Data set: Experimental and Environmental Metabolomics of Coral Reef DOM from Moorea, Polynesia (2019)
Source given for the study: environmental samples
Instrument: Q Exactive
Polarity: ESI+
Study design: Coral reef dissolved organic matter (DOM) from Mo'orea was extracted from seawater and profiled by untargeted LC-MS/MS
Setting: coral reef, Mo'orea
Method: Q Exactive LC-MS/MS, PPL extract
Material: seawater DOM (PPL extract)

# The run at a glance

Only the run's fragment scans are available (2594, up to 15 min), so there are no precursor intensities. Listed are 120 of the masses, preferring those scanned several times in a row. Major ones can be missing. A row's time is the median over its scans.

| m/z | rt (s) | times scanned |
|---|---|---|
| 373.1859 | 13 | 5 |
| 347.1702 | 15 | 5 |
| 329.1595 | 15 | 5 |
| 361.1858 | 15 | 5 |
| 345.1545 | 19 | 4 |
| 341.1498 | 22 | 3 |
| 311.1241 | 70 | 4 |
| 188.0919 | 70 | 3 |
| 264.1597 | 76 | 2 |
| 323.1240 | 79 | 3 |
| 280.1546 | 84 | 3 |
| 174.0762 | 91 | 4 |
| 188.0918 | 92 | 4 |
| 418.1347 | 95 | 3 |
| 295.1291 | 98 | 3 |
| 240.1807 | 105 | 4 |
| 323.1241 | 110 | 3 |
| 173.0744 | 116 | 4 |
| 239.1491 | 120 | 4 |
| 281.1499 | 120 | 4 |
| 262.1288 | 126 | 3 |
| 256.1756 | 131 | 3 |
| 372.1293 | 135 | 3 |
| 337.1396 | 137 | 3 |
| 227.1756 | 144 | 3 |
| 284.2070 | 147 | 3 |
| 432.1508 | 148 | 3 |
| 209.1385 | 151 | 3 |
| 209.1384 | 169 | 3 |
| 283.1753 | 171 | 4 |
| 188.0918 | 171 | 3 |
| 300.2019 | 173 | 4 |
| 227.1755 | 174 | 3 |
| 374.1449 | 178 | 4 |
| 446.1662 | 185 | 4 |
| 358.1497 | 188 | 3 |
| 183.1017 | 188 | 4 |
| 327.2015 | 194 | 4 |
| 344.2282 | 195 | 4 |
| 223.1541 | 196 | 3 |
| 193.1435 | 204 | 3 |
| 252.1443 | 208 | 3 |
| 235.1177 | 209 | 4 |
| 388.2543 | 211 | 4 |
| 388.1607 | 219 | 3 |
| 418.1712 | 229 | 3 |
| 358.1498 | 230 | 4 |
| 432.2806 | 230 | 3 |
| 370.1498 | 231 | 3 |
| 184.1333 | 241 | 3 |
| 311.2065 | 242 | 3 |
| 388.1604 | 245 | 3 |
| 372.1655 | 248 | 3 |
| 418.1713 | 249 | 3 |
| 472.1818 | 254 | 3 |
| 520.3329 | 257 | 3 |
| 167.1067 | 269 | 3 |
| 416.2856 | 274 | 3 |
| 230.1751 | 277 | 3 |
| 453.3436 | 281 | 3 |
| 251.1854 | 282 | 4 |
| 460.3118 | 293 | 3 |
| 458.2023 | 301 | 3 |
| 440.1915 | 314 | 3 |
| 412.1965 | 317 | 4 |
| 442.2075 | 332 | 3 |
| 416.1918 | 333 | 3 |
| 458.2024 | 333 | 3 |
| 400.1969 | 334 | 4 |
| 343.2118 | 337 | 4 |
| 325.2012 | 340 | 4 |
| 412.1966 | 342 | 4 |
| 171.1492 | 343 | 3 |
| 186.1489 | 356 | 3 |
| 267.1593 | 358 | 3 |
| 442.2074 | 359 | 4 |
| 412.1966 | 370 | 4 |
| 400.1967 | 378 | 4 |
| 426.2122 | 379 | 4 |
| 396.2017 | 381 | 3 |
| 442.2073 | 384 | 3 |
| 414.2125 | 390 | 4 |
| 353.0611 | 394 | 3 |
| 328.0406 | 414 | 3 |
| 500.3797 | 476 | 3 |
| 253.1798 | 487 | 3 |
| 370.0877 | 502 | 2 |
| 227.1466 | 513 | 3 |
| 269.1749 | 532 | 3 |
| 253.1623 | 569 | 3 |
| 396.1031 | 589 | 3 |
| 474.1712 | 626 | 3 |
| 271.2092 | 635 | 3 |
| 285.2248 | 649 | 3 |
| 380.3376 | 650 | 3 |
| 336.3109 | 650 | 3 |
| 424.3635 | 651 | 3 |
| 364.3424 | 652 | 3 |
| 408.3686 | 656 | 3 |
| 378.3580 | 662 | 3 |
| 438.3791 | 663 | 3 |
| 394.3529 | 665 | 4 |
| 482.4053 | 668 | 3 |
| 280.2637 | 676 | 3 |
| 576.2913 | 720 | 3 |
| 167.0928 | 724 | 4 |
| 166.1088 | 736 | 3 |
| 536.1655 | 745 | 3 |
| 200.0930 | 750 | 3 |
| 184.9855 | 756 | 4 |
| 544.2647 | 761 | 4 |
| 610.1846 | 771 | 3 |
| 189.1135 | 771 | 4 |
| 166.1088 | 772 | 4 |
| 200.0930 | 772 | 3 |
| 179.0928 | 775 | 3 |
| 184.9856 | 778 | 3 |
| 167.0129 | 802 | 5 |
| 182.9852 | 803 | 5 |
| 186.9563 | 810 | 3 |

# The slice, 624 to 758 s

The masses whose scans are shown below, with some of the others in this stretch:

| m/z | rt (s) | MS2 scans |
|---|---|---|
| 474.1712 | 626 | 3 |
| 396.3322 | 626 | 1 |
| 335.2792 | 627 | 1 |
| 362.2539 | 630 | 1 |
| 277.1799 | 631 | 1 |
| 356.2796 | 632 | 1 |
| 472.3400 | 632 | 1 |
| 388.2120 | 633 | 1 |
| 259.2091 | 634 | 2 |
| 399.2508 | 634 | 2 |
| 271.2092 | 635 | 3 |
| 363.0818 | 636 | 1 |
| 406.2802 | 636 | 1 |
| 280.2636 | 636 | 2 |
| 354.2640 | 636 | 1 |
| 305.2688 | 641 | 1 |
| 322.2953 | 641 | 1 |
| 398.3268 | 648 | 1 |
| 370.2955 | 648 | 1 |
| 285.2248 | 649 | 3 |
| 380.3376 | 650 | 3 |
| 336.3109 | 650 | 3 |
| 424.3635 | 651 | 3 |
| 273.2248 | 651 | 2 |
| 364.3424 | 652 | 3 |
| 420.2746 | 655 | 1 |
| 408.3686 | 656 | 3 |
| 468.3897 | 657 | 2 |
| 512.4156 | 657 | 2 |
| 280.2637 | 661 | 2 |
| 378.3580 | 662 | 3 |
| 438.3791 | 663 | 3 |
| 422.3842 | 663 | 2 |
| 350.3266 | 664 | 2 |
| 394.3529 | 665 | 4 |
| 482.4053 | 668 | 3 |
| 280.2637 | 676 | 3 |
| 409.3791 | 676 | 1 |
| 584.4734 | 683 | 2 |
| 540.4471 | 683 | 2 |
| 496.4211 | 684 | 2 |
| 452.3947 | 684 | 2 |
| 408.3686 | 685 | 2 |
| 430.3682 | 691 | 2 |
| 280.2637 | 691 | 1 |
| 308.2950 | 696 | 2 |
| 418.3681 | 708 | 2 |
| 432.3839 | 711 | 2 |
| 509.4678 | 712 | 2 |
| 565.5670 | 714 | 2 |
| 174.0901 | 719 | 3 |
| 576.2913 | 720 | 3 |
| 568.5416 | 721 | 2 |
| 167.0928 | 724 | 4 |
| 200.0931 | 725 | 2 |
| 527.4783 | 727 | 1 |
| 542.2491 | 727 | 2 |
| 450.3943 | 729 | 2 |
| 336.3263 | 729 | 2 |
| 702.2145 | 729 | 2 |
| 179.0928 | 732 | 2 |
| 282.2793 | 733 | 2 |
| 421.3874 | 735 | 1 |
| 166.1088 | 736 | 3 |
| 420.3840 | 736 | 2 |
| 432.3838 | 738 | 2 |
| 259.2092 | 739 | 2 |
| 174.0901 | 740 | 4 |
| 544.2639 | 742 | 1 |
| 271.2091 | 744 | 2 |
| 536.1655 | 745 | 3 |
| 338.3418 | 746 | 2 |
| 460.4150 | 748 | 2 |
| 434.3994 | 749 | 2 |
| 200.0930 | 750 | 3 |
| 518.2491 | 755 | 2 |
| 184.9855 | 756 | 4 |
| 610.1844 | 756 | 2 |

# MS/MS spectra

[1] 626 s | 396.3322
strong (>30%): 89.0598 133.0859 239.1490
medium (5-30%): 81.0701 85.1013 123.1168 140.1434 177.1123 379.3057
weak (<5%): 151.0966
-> Ion C20H46NO6+, likely [M+NH4]+ of C20H42O6; structure open. (p = 0.95). Likely class: Organooxygen compounds.
Candidates for C20H42O6 [M+NH4]+, with the chance of each:
  2-[2-[2-[2-(2-decoxyethoxy)ethoxy]ethoxy]ethoxy]ethanol, CCCCCCCCCCOCCOCCOCCOCCOCCO, p=0.52
  CCCCC(C)CCCCOCCOCCOCCOCCOCCO, p=0.06
  CCCCCCC(C)CCOCCOCCOCCOCCOCCO, p=0.05
  CC(C)CCCCCCCOCCOCCOCCOCCOCCO, p=0.04
  CCCCCC(C)CCCOCCOCCOCCOCCOCCO, p=0.04
  something else, p=0.29
Peak assignments:
  379.3057: C20H43O6+ loss of NH3
  239.1490: C10H23O6+
  177.1123: C8H17O4+
  151.0966: C6H15O4+
  133.0859: C6H13O3+
  123.1168: C9H15+
  89.0598: C4H9O2+
  85.1013: C6H13+
  81.0701: C6H9+

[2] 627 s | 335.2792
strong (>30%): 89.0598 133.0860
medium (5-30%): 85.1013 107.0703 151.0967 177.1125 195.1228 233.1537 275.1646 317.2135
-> Ion C18H39O5+, likely [M+H]+ of C18H38O5; structure open. (p = 0.97).
Peak assignments:
  195.1228: C8H19O5+
  151.0967: C6H15O4+
  107.0703: C4H11O3+
  85.1013: C6H13+

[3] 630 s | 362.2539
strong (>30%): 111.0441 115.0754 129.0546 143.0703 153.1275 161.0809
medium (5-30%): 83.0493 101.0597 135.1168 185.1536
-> The ion is C18H36NO6+. (p = 1.00).
Peak assignments:
  185.1536: C11H21O2+
  161.0809: C7H13O4+
  153.1275: C10H17O+
  143.0703: C7H11O3+
  135.1168: C10H15+
  129.0546: C6H9O3+
  115.0754: C6H11O2+
  111.0441: C6H7O2+
  101.0597: C5H9O2+
  83.0493: C5H7O+

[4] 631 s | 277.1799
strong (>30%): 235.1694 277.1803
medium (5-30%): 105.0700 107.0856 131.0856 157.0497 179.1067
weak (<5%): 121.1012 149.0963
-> The ion is C17H25O3+. (p = 0.99).
Peak assignments:
  277.1803: C17H25O3+ (precursor)
  235.1694: C15H23O2+ loss of C2H2O
  179.1067: C11H15O2+ loss of C6H10O
  149.0963: C10H13O+
  131.0856: C10H11+
  107.0856: C8H11+
  105.0700: C8H9+

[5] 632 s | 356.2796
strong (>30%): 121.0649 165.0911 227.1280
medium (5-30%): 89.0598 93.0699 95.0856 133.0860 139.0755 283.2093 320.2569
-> Ion C20H38NO4+, likely [M+NH4]+ of C20H34O4; structure open. (p = 0.95). Likely class: Benzene and substituted derivatives.
Candidates for C20H34O4 [M+NH4]+, with the chance of each:
  CC(C)(C)CC(C)(C)c1ccc(OCCOCCOCCO)cc1, p=0.49
  something else, p=0.51
Peak assignments:
  227.1280: C12H19O4+
  165.0911: C10H13O2+
  139.0755: C8H11O2+
  121.0649: C8H9O+
  95.0856: C7H11+
  93.0699: C7H9+

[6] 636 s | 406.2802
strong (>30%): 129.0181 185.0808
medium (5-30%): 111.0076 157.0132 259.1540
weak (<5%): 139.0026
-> Ion C20H40NO7+, likely [M+NH4]+ of C20H36O7; structure open. (p = 0.99). Likely class: Carboxylic acids and derivatives.
Candidates for C20H36O7 [M+NH4]+, with the chance of each:
  CCCCCCOC(=O)C(O)(CC(=O)OCCCC)CC(=O)OCCCC, p=0.28
  CCCCCCOC(=O)CC(O)(CC(=O)OCCCC)C(=O)OCCCC (in silico), p=0.15
  tributyl 2-ethoxypropane-1,2,3-tricarboxylate, CCCCOC(=O)CC(CC(=O)OCCCC)(OCC)C(=O)OCCCC, p=0.04
  something else, p=0.53
Peak assignments:
  259.1540: C13H23O5+
  185.0808: C9H13O4+
  157.0132: C6H5O5+
  129.0181: C5H5O4+
  111.0076: C5H3O3+

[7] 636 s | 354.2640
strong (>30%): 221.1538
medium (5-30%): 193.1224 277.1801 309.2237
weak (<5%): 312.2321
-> Ion C20H36NO4+, likely [M+NH4]+ of C20H32O4; structure open. (p = 0.90).
Peak assignments:
  277.1801: C17H25O3+
  221.1538: C14H21O2+
  193.1224: C12H17O2+

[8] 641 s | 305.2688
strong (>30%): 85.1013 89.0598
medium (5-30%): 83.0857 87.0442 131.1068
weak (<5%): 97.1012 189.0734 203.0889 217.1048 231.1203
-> Ion C17H37O4+, likely [M+H]+ of C17H36O4; structure open. (p = 0.99). Likely class: Organooxygen compounds.
Candidates for C17H36O4 [M+H]+, with the chance of each:
  CCCCCCCCCCOCCOCCOCC(C)O (in silico), p=0.17
  CCCCCCCCCCOCCOCCOCCCO (in silico), p=0.03
  something else, p=0.80
Peak assignments:
  131.1068: C7H15O2+
  87.0442: C4H7O2+
  85.1013: C6H13+
  83.0857: C6H11+

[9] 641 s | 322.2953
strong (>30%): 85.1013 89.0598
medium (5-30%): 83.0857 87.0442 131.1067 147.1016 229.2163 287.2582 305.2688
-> Appears at about the same time as scan 8, and the two masses fit one molecule, C17H36O4, as [M+H]+ there and [M+NH4]+ here. That would make the ion C17H40NO4+.
Candidates for C17H36O4 [M+NH4]+, with the chance of each:
  CCCCCCCCCCOCCOCCOCC(C)O (in silico), p=0.16
  something else, p=0.84
Peak assignments:
  305.2688: C17H37O4+ loss of NH3
  287.2582: C17H35O3+ loss of H2O + NH3
  229.2163: C14H29O2+
  147.1016: C7H15O3+
  131.1067: C7H15O2+
  87.0442: C4H7O2+
  85.1013: C6H13+
  83.0857: C6H11+

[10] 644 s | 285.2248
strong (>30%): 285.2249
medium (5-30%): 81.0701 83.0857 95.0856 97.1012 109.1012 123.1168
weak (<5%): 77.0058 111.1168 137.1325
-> Ion C17H33OS+, likely [M+H]+ of C17H32OS; structure open. (p = 0.91).
Peak assignments:
  285.2249: C17H33OS+ (precursor)
  137.1325: C10H17+
  123.1168: C9H15+
  111.1168: C8H15+
  109.1012: C8H13+
  97.1012: C7H13+
  95.0856: C7H11+
  83.0857: C6H11+
  81.0701: C6H9+
  77.0058: C2H5OS+

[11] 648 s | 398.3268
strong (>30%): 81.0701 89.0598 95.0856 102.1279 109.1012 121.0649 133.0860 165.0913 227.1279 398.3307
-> The ion is C23H44NO4+. (p = 0.97).
Peak assignments:
  398.3307: C23H44NO4+ (precursor)
  227.1279: C12H19O4+
  165.0913: C10H13O2+
  121.0649: C8H9O+
  109.1012: C8H13+
  95.0856: C7H11+
  81.0701: C6H9+

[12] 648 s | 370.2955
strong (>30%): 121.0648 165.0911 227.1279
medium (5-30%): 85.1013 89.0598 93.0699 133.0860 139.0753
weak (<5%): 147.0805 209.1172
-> Ion C21H40NO4+, likely [M+NH4]+ of C21H36O4; structure open. (p = 0.99).
Candidates for C21H36O4 [M+NH4]+, with the chance of each:
  CCCCCCC(C)(C)c1ccc(OCCOCCOCCO)cc1, p=0.29
  something else, p=0.71
Peak assignments:
  227.1279: C12H19O4+
  165.0911: C10H13O2+
  147.0805: C10H11O+
  139.0753: C8H11O2+
  121.0648: C8H9O+
  93.0699: C7H9+
  85.1013: C6H13+

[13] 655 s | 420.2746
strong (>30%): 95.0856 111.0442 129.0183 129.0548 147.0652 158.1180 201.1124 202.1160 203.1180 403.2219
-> Ion formula probably C24H38NO5+. (p = 0.84).
Peak assignments:
  201.1124: C10H17O4+
  158.1180: C8H16NO2+
  147.0652: C6H11O4+
  129.0548: C6H9O3+
  129.0183: C5H5O4+
  111.0442: C6H7O2+
  95.0856: C7H11+

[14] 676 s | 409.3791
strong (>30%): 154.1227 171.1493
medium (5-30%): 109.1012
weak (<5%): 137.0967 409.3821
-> Ion C25H49N2O2+, likely [M+H]+ of C25H48N2O2; structure open. (p = 0.94).
Peak assignments:
  409.3821: C25H49N2O2+ (precursor)
  171.1493: C9H19N2O+
  154.1227: C9H16NO+
  109.1012: C8H13+

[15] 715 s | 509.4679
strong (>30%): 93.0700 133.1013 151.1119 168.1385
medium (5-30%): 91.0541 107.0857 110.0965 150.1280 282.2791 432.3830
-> Ion formula probably C31H61N2O3+. Another ion of the same compound would help confirm this. (p = 0.89).
Peak assignments:
  432.3830: C28H50NO2+
  282.2791: C18H36NO+
  168.1385: C10H18NO+
  151.1119: C10H15O+
  150.1280: C10H16N+
  133.1013: C10H13+
  110.0965: C7H12N+
  107.0857: C8H11+
  93.0700: C7H9+
  91.0541: C7H7+

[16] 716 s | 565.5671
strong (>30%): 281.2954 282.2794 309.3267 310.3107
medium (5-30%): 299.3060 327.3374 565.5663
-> [M+H]+ of C36H72N2O2; probably N-[2-(hexadecanoylamino)ethyl]octadecanamide, CCCCCCCCCCCCCCCCCC(=O)NCCNC(=O)CCCCCCCCCCCCCCC or a near isomer. (p = 0.73). Likely class: Fatty Acyls.
Peak assignments:
  565.5663: C36H73N2O2+ (precursor)
  327.3374: C20H43N2O+
  310.3107: C20H40NO+
  309.3267: C20H41N2+
  299.3060: C18H39N2O+
  282.2794: C18H36NO+
  281.2954: C18H37N2+

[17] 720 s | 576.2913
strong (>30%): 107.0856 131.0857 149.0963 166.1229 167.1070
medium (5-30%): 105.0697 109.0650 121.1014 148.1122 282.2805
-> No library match. Tentative formulas, best first: C29H42N3O9+ 0.25. Low-mass fragments fit 167.1070 C10H15O2+, 166.1229 C10H16NO+, 149.0963 C10H13O+, 148.1122 C10H14N+, 131.0857 C10H11+, 121.1014 C9H13+, 109.0650 C7H9O+, 107.0856 C8H11+, 105.0697 C8H9+.

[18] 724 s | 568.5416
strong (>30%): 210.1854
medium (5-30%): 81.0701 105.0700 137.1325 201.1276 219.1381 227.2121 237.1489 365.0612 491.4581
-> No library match. Tentative formulas, best first: C34H70N3O3+ 0.17. Low-mass fragments fit 137.1325 C10H17+, 105.0700 C8H9+, 81.0701 C6H9+.

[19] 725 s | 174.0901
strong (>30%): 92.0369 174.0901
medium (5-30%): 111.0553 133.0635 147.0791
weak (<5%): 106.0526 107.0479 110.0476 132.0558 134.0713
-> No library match. No formula scored well. Losses from the precursor: HCN to 147.0791. Low-mass fragments fit 134.0713 C7H8N3+, 132.0558 C7H6N3+.

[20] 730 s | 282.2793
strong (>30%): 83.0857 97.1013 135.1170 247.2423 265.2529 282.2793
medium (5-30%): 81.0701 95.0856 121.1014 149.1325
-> Tentatively the lipid FA 18:1 amide (C18H35NO, [M+H]+). (p = 0.64).
Peak assignments:
  282.2793: C18H36NO+ (precursor)
  265.2529: C18H33O+ loss of NH3
  247.2423: C18H31+ loss of H2O + NH3
  149.1325: C11H17+
  135.1170: C10H15+
  121.1014: C9H13+
  97.1013: C7H13+
  95.0856: C7H11+
  83.0857: C6H11+
  81.0701: C6H9+

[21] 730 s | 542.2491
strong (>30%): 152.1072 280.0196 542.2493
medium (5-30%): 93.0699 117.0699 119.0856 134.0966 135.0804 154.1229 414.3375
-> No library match. No formula scored well. Low-mass fragments fit 154.1229 C9H16NO+, 152.1072 C9H14NO+, 135.0804 C9H11O+, 134.0966 C9H12N+, 119.0856 C9H11+, 117.0699 C9H9+, 93.0699 C7H9+.

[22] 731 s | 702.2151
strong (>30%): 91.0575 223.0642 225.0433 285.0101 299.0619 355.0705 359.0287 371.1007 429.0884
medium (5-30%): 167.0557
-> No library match. No formula scored well.

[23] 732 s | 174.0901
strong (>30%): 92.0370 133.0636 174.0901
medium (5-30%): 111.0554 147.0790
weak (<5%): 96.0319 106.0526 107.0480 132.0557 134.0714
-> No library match. No formula scored well. Losses from the precursor: HCN to 147.0790. Low-mass fragments fit 134.0714 C7H8N3+, 132.0557 C7H6N3+.

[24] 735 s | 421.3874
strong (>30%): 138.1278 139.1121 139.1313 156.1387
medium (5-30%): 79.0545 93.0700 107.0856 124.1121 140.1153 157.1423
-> Ion formula probably C27H50NO2+. What was isolated is the M+1 isotope of that ion. (p = 0.87)

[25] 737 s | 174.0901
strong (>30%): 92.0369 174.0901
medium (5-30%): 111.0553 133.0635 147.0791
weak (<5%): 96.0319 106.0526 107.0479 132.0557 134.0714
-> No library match. No formula scored well. Losses from the precursor: HCN to 147.0791. Low-mass fragments fit 134.0714 C7H8N3+, 132.0557 C7H6N3+.

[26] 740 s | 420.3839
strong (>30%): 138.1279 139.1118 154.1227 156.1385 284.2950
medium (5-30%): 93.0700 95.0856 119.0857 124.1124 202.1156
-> The ion is C27H50NO2+. A better scan would help confirm this. (p = 0.95).
Peak assignments:
  284.2950: C18H38NO+
  156.1385: C9H18NO+
  154.1227: C9H16NO+
  139.1118: C9H15O+
  138.1279: C9H16N+
  124.1124: C8H14N+
  119.0857: C9H11+
  95.0856: C7H11+
  93.0700: C7H9+

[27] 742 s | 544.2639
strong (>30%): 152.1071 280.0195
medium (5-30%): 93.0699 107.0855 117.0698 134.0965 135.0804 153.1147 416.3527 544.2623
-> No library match. No formula scored well. Low-mass fragments fit 152.1071 C9H14NO+, 135.0804 C9H11O+, 134.0965 C9H12N+, 117.0698 C9H9+, 107.0855 C8H11+, 93.0699 C7H9+.

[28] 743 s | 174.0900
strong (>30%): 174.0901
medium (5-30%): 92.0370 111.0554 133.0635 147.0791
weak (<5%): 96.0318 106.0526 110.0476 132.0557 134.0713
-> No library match. No formula scored well. Losses from the precursor: HCN to 147.0791. Low-mass fragments fit 134.0713 C7H8N3+, 132.0557 C7H6N3+.

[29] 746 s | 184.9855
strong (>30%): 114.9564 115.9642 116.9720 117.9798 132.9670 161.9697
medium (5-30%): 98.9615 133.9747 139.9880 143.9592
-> Reads as inorganic or metal-containing ion. (p = 0.80)

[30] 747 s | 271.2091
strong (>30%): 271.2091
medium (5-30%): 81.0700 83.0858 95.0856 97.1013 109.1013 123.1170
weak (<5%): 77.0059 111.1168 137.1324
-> Ion C16H31OS+, likely [M+H]+ of C16H30OS; structure open. (p = 0.87).
Peak assignments:
  271.2091: C16H31OS+ (precursor)
  137.1324: C10H17+
  123.1170: C9H15+
  111.1168: C8H15+
  109.1013: C8H13+
  97.1013: C7H13+
  95.0856: C7H11+
  83.0858: C6H11+
  81.0700: C6H9+
  77.0059: C2H5OS+

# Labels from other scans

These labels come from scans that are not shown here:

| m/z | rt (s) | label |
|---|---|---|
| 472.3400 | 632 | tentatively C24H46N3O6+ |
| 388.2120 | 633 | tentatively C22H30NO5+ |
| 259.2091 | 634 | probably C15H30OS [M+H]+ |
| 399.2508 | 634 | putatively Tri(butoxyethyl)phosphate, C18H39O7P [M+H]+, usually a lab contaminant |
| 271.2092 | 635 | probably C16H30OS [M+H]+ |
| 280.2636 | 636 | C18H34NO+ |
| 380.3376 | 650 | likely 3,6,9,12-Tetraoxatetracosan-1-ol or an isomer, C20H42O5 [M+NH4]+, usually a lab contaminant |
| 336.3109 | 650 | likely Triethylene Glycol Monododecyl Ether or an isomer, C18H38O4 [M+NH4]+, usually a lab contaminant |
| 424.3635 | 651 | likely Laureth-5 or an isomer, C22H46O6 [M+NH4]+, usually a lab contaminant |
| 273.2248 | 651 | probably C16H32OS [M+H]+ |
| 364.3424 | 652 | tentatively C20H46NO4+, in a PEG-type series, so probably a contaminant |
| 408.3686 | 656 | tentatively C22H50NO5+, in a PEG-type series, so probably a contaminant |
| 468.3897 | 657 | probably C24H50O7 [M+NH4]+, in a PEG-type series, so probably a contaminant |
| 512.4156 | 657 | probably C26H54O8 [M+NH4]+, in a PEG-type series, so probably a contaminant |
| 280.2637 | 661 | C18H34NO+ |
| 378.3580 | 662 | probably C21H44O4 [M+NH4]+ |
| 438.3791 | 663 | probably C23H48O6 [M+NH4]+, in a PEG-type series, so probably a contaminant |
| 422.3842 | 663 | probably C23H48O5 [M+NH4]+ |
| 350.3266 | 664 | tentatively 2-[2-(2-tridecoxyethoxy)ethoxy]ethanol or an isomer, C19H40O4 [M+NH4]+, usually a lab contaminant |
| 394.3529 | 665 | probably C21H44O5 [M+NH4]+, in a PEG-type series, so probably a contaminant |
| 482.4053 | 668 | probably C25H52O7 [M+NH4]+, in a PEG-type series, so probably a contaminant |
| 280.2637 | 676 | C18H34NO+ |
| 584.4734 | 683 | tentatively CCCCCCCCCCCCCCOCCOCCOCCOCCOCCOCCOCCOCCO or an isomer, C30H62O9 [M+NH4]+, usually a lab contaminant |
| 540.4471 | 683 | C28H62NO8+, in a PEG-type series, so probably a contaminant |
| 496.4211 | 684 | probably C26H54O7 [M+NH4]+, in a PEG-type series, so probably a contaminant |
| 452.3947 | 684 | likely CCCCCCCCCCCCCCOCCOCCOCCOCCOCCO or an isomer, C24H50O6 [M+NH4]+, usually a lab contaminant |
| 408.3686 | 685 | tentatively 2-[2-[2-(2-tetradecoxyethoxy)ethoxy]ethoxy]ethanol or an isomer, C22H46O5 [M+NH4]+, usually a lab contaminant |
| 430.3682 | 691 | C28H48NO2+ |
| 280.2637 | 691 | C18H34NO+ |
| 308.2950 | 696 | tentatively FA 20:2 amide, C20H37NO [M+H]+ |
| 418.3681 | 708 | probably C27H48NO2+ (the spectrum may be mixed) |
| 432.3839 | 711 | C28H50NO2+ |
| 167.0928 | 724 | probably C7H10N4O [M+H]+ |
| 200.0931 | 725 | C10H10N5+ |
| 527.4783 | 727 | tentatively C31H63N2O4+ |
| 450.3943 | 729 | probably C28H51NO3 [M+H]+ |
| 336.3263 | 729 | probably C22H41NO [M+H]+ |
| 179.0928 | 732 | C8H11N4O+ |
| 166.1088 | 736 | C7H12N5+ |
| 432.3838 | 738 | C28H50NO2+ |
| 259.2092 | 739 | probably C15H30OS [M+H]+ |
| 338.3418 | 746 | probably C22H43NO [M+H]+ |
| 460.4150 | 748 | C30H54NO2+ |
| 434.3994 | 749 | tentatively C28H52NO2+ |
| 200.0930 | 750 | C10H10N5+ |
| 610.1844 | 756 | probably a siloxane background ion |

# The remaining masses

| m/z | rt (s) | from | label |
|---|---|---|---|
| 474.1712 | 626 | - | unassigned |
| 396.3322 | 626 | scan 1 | probably C20H42O6 [M+NH4]+ |
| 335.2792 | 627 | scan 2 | probably C18H38O5 [M+H]+ |
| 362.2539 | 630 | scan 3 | C18H36NO6+ |
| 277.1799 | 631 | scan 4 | C17H25O3+ |
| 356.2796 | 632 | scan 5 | probably C20H34O4 [M+NH4]+ |
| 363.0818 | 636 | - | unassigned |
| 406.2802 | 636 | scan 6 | probably C20H36O7 [M+NH4]+ |
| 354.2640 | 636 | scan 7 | probably C20H32O4 [M+NH4]+ |
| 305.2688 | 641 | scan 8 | probably C17H36O4 [M+H]+ |
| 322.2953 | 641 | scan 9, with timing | probably [M+NH4]+ of the molecule that gives 305.2688 (C17H36O4) |
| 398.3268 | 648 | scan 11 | C23H44NO4+ |
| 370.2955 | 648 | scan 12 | probably C21H36O4 [M+NH4]+, in a PEG-type series, so probably a contaminant |
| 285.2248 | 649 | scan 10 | probably C17H32OS [M+H]+ |
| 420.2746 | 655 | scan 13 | tentatively C24H38NO5+ |
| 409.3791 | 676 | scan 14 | probably C25H48N2O2 [M+H]+ |
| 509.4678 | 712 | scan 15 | tentatively C31H61N2O3+ |
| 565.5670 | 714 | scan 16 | likely N-[2-(hexadecanoylamino)ethyl]octadecanamide or an isomer, C36H72N2O2 [M+H]+, usually a lab contaminant |
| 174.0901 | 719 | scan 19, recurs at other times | unassigned (perhaps background, or a peak's tail) |
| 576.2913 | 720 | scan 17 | unassigned |
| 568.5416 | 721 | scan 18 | unassigned |
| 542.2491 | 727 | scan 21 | unassigned |
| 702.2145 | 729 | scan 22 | unassigned |
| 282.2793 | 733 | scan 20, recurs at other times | tentatively FA 18:1 amide, C18H35NO [M+H]+, usually a lab contaminant (perhaps background, or a peak's tail) |
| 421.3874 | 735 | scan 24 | perhaps an isotope peak of C27H50NO2+ |
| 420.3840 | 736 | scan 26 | probably C27H50NO2+ |
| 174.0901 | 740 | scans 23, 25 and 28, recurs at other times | unassigned (perhaps background, or a peak's tail) |
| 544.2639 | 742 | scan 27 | unassigned |
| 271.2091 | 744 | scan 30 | probably C16H30OS [M+H]+ |
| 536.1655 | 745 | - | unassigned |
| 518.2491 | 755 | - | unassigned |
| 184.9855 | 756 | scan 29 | probably an inorganic or metal-containing ion |

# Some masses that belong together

- At 641 s, 2 masses probably come from one molecule, C17H36O4: 305.2688 [M+H]+ and 322.2953 [M+NH4]+.